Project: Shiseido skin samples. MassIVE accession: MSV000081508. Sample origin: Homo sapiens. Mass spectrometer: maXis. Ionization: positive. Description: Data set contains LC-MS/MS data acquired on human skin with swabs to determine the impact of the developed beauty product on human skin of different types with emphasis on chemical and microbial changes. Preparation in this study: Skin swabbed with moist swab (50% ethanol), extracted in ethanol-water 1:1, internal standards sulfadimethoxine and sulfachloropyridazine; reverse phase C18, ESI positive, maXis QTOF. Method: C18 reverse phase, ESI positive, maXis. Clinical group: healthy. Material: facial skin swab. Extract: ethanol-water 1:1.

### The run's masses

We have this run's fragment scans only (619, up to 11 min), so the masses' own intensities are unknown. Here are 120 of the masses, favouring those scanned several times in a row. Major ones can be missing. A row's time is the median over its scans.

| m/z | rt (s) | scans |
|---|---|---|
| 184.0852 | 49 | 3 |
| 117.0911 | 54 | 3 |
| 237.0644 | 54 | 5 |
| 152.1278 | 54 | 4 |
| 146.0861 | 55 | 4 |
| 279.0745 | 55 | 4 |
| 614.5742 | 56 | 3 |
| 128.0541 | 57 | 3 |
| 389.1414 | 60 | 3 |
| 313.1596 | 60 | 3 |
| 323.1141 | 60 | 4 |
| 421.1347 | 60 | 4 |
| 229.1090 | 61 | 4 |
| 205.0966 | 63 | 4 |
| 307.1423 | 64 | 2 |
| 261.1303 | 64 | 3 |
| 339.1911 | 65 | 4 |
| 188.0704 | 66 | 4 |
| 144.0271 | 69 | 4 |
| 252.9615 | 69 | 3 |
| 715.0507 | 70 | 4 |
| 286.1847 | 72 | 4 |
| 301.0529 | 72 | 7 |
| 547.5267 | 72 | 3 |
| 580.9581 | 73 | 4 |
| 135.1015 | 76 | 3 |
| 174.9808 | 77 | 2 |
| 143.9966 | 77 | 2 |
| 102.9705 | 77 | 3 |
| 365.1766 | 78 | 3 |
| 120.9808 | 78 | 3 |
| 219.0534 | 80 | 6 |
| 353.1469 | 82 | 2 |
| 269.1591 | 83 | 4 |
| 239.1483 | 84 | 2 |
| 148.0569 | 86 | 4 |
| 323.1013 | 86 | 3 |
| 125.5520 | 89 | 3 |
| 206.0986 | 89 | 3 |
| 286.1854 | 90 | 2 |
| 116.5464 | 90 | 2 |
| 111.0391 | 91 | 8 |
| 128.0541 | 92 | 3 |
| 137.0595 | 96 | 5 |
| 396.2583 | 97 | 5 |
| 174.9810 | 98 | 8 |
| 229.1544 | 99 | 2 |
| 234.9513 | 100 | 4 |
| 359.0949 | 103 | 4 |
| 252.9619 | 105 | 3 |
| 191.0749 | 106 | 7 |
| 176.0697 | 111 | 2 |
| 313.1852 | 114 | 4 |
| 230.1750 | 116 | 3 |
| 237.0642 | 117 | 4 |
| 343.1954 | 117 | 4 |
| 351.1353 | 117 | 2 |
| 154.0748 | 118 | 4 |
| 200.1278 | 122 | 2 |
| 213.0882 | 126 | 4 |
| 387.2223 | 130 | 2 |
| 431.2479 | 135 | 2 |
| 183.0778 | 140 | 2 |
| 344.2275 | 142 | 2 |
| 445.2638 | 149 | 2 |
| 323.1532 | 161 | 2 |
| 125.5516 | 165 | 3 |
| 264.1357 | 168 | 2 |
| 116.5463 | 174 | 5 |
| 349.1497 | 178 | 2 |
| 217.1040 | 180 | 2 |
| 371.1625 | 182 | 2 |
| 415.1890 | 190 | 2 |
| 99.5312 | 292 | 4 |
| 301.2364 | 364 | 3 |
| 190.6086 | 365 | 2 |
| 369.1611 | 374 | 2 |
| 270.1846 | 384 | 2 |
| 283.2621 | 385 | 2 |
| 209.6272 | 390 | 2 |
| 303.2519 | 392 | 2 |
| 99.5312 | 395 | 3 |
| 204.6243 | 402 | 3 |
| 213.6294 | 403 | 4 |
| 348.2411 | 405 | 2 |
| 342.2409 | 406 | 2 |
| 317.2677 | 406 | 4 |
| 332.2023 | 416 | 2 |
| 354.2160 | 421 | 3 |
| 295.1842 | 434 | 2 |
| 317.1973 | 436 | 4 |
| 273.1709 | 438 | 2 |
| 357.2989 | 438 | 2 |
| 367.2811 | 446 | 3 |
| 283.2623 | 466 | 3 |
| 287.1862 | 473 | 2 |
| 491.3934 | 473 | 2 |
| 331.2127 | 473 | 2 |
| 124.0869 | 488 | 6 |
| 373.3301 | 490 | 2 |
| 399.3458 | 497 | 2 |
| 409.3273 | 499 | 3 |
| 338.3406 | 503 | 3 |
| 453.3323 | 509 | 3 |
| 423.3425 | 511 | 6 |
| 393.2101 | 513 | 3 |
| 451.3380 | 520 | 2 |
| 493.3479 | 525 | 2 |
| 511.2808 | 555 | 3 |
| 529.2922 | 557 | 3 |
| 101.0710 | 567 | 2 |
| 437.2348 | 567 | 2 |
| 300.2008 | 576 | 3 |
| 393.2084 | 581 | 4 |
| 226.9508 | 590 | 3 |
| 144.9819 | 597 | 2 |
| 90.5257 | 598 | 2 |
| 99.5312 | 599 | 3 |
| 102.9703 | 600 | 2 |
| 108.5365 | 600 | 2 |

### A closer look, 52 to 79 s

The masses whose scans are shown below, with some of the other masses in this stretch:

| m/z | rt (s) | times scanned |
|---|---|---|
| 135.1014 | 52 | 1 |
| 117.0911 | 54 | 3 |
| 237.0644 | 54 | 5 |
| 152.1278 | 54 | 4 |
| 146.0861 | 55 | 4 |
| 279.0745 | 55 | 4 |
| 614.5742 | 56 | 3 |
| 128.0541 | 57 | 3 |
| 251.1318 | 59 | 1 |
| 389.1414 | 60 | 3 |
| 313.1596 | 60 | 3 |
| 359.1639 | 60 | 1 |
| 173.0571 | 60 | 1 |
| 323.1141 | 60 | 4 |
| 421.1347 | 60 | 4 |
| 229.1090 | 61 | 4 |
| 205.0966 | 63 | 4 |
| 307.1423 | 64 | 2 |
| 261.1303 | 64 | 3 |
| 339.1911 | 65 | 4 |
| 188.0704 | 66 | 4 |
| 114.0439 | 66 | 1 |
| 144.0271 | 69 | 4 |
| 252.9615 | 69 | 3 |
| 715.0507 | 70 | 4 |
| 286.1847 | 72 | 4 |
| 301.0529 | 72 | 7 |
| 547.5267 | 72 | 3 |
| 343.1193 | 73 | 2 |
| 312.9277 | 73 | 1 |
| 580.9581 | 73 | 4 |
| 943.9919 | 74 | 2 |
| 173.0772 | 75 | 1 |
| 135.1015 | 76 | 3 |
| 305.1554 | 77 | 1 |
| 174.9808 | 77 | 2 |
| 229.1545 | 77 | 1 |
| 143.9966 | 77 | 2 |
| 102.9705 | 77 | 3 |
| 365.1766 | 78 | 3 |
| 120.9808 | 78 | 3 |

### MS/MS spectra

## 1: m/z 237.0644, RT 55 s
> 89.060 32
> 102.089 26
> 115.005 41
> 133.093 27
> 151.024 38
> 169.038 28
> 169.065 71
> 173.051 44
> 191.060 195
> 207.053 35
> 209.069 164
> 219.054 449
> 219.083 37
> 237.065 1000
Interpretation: Likely metal adduct ion. Confidence 0.87.

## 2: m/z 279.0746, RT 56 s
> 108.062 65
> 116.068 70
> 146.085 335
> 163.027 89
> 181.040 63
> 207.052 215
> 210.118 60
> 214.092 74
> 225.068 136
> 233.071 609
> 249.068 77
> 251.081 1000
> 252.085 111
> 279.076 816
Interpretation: Precursor loses CO to 251.081, CH2O2 to 233.071. Tentative composition C14H12N2NaO3+. Confidence 0.51.

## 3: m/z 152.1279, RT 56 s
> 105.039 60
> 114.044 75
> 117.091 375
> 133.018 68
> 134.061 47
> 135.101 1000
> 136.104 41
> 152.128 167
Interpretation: Precursor loses NH3 to 135.101, H2O + NH3 to 117.091. Ion C6H18NO3+, likely [M+NH4]+ of C6H14O3; structure open. Confidence 0.81. Likely class: Organooxygen compounds.
Ranked candidates for C6H14O3 [M+NH4]+:
- 1,1'-oxydi-2-propanol, CC(O)COCC(C)O: 0.17
- poly(propylene glycol) macromolecule, CC(O)COC(C)CO: 0.12
- 3-(3-hydroxypropoxy)propan-1-ol, OCCCOCCCO: 0.07
- something else: 0.64

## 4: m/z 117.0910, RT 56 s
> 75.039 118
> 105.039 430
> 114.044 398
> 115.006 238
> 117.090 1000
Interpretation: Appears at about the same time as scan 3, and together they fit one molecule, C6H14O3, as [M+NH4]+ there and [M+H-H2O]+ here. So this ion is probably C6H13O2+.

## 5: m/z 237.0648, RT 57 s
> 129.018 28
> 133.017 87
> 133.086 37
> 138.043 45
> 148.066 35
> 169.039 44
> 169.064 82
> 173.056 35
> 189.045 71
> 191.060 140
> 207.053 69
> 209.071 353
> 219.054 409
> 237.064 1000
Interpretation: Precursor loses H2O to 219.054, CO to 209.071, CH2O to 207.053, CH2O2 to 191.060. Tentative composition C14H9N2O2+. A better scan would help confirm this. Confidence 0.89.

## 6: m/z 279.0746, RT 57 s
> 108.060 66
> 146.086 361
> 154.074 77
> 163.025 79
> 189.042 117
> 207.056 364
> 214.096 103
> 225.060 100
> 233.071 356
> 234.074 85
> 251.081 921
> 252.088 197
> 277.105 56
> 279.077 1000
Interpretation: Precursor loses CO to 251.081, CH2O2 to 233.071. Tentative composition C16H11N2O3+. A better scan would help confirm this. Confidence 0.73.

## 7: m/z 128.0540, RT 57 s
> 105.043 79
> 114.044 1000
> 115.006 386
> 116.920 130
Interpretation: The ion is C6H10NS+. A better scan would help confirm this. Much of the strong signal is not assigned to this ion.

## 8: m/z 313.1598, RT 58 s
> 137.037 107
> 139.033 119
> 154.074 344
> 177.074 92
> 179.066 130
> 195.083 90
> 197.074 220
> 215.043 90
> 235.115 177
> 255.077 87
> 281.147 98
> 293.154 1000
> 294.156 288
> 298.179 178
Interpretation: Precursor loses HF to 293.154, C6H6 to 235.115.

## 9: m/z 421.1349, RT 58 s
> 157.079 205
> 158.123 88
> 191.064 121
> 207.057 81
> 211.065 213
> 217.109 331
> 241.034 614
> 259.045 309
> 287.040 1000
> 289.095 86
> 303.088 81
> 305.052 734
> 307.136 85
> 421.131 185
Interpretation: Ranked ion formulas (unconfirmed): C16H26N2O9P+, score 0.10.

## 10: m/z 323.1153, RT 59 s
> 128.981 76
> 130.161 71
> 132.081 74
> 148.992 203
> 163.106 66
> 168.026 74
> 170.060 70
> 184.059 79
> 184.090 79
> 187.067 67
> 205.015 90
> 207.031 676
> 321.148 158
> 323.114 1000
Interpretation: Fragments with one fitting formula: 163.106 C6H15N2O3+.

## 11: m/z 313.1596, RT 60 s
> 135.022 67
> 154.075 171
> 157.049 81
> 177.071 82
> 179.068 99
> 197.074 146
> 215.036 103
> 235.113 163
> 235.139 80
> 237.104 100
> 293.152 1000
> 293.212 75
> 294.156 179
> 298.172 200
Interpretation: Precursor loses HF to 293.152, C6H6 to 235.113.

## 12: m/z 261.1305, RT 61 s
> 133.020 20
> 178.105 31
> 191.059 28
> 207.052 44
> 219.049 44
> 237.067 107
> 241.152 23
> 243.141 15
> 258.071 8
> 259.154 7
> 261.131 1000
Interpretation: Tentative composition C10H22NaO6+. This ion alone may not settle the call.

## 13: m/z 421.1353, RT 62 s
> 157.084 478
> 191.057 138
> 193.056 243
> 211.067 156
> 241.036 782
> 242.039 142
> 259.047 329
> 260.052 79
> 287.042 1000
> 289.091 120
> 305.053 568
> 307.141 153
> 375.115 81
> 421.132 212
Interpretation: Precursor loses C5H8O4 to 289.091. Ranked ion formulas (unconfirmed): C18H21N4O8+, score 0.15.

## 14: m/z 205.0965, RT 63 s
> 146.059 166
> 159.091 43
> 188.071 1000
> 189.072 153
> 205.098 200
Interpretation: Putatively Tryptophan (C11H12N2O2, [M+H]+): NC(Cc1c[nH]c2ccccc12)C(=O)O The isomer O=C(O)CNCc1c[nH]c2ccccc12 fits about as well. (Organoheterocyclic compounds / Indoles and derivatives)

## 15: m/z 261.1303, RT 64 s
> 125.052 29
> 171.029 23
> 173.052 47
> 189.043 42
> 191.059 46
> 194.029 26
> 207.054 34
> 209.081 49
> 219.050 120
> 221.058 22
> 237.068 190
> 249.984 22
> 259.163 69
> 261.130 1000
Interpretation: Tentative composition C10H22NaO6+. This ion alone may not settle the call.

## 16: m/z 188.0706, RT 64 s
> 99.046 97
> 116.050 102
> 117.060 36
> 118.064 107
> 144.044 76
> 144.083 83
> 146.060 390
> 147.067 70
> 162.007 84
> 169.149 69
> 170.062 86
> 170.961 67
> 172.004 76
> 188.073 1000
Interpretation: Appears at about the same time as scan 14, and together they fit one molecule, C11H12N2O2, as [M+H]+ there and [M+H-NH3]+ here. Going by this scan only: Precursor loses C2H2O to 146.060. Fragments with one fitting formula: 99.046 C5H7O2+. Ranked ion formulas (unconfirmed): C11H10NO2+, score 0.94. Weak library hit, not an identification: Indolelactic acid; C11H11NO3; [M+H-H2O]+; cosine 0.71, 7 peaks.

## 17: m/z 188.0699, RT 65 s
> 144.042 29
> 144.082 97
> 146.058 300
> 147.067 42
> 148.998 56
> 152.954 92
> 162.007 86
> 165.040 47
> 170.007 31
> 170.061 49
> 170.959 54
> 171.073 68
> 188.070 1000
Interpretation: Comes out with scan 14, and together they fit one molecule, C11H12N2O2, as [M+H]+ there and [M+H-NH3]+ here. That would make the ion C11H10NO2+.

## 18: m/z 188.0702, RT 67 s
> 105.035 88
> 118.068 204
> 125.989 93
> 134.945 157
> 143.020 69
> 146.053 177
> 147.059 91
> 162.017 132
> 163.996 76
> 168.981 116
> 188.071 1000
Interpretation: Comes out with scan 14, and together they fit one molecule, C11H12N2O2, as [M+H]+ there and [M+H-NH3]+ here. So this ion is probably C11H10NO2+.

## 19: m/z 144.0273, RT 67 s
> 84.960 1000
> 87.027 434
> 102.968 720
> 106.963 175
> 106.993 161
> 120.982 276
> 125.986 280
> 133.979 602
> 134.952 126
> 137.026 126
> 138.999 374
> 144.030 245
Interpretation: Likely inorganic or metal-containing ion. A better scan would help confirm this. Confidence 0.65.

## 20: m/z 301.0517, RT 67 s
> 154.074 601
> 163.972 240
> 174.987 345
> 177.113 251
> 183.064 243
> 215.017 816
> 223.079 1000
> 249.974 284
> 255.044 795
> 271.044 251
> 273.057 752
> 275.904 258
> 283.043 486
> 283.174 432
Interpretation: Precursor loses H2O to 283.043, CO to 273.057, CH2O2 to 255.044. Ranked ion formulas (unconfirmed): C11H14ClN4O2S+, score 0.11.

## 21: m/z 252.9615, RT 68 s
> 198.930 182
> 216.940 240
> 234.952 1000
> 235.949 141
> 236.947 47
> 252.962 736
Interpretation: Likely inorganic or metal-containing ion. Confidence 0.80.

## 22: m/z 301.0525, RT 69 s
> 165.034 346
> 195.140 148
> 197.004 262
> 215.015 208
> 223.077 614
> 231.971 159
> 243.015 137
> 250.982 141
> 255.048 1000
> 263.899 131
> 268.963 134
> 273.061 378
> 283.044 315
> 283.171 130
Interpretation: Precursor loses H2O to 283.044, CH2O2 to 255.048. Ranked ion formulas (unconfirmed): C11H14ClN4O2S+, score 0.14.

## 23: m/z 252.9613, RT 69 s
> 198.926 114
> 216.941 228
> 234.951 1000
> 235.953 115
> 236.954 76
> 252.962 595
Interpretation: Likely inorganic or metal-containing ion. Confidence 0.80.

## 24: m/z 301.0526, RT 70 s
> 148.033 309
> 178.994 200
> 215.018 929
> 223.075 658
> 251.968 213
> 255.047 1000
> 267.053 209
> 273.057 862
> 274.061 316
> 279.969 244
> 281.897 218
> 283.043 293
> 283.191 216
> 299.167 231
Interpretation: Precursor loses H2O to 283.043, CO to 273.057, CH2O2 to 255.047. Ranked ion formulas (unconfirmed): C16H13O4S+, score 0.65. Under C16H13O4S+: peaks explained: 283.043 C16H11O3S+, 273.057 C15H13O3S+, 255.047 C15H11O2S+, 223.075 C15H11O2+, 215.018 C12H7O2S+.

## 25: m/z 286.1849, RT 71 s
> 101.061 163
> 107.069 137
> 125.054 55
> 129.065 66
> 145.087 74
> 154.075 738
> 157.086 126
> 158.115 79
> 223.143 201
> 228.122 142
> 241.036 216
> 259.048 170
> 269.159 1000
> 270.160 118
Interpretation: Precursor loses NH3 to 269.159. The ion is C11H28NO7+. A better scan would help confirm this. Confidence 0.92.

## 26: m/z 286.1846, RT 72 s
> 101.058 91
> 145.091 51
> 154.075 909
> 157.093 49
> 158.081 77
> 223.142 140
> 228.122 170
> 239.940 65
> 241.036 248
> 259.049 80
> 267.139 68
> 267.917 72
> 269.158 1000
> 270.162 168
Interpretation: Precursor loses NH3 to 269.158. Tentative composition C11H28NO7+. A better scan would help confirm this. Much of the strong signal is not assigned to this ion.

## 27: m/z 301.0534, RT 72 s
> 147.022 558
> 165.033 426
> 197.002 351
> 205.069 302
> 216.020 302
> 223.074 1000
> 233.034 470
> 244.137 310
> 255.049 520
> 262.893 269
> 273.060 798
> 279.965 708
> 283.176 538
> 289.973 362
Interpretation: Precursor loses CO to 273.060, CH2O2 to 255.049.

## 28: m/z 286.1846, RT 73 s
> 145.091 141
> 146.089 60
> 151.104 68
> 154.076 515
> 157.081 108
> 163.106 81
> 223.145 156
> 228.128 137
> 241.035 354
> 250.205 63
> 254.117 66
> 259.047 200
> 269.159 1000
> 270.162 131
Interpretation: Precursor loses NH3 to 269.159. Tentative composition C11H28NO7+. A better scan would help confirm this. Much of the strong signal is not assigned to this ion.

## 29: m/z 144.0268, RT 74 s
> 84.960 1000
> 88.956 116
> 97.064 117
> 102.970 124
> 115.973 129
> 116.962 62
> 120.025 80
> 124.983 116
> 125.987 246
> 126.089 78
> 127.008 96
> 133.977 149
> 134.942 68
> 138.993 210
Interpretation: Likely inorganic or metal-containing ion. Confidence 0.80.

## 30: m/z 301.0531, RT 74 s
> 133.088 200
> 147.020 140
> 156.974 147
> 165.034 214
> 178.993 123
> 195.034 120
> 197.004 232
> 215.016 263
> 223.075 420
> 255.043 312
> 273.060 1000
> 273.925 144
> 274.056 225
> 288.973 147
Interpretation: Precursor loses CO to 273.060.

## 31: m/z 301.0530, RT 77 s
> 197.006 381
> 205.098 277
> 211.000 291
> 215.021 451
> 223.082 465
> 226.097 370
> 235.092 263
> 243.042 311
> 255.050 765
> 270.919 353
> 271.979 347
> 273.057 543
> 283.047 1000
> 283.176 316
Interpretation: Precursor loses CO to 273.057, CH2O2 to 255.050.

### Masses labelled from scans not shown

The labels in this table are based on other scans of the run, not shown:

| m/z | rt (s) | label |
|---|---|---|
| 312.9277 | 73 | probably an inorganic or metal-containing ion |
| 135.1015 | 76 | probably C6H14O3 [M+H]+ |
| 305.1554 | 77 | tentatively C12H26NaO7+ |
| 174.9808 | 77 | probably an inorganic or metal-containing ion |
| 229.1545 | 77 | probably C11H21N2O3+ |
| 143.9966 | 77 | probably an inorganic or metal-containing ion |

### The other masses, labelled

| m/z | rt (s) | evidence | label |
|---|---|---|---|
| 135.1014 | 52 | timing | probably [M+H]+ of the molecule that gives 152.1278 (C6H14O3) |
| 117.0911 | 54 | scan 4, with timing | probably [M+H-H2O]+ of the molecule that gives 152.1278 (C6H14O3) |
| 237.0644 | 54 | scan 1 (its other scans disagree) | probably a metal adduct ion |
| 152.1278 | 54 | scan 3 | probably C6H14O3 [M+NH4]+ |
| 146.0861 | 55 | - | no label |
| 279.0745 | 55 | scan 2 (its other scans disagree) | tentatively C14H12N2NaO3+ |
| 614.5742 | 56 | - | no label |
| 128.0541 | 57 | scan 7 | probably C6H10NS+ (the spectrum may be mixed) |
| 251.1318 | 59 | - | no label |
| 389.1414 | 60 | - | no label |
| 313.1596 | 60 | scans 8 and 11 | no label |
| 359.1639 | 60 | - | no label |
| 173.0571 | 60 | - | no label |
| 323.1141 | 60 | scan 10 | no label |
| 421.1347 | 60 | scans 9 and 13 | no label |
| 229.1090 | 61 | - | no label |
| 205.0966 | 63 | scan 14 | putatively Tryptophan or an isomer, C11H12N2O2 [M+H]+ |
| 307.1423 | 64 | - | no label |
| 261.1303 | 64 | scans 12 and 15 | tentatively C10H22NaO6+ |
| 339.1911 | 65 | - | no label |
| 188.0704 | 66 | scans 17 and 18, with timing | probably [M+H-NH3]+ of the molecule that gives 205.0966 (putatively Tryptophan or an isomer) |
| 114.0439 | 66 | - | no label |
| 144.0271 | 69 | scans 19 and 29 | probably an inorganic or metal-containing ion |
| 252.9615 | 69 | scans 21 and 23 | probably an inorganic or metal-containing ion |
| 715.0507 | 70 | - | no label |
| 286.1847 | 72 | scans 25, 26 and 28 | probably C11H28NO7+ |
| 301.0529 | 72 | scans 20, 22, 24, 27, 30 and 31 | no label |
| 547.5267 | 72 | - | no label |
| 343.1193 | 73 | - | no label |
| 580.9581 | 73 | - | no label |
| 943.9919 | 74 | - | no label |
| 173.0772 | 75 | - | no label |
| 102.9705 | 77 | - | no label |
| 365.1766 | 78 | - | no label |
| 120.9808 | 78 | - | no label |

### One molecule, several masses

- At 54 s, 3 masses probably come from one molecule, C6H14O3: 152.1278 [M+NH4]+, 135.1014 [M+H]+ and 117.0911 [M+H-H2O]+.
- At 63 s, 2 masses probably come from one molecule, putatively Tryptophan or an isomer (C11H12N2O2): 205.0966 [M+H]+ and 188.0704 [M+H-NH3]+.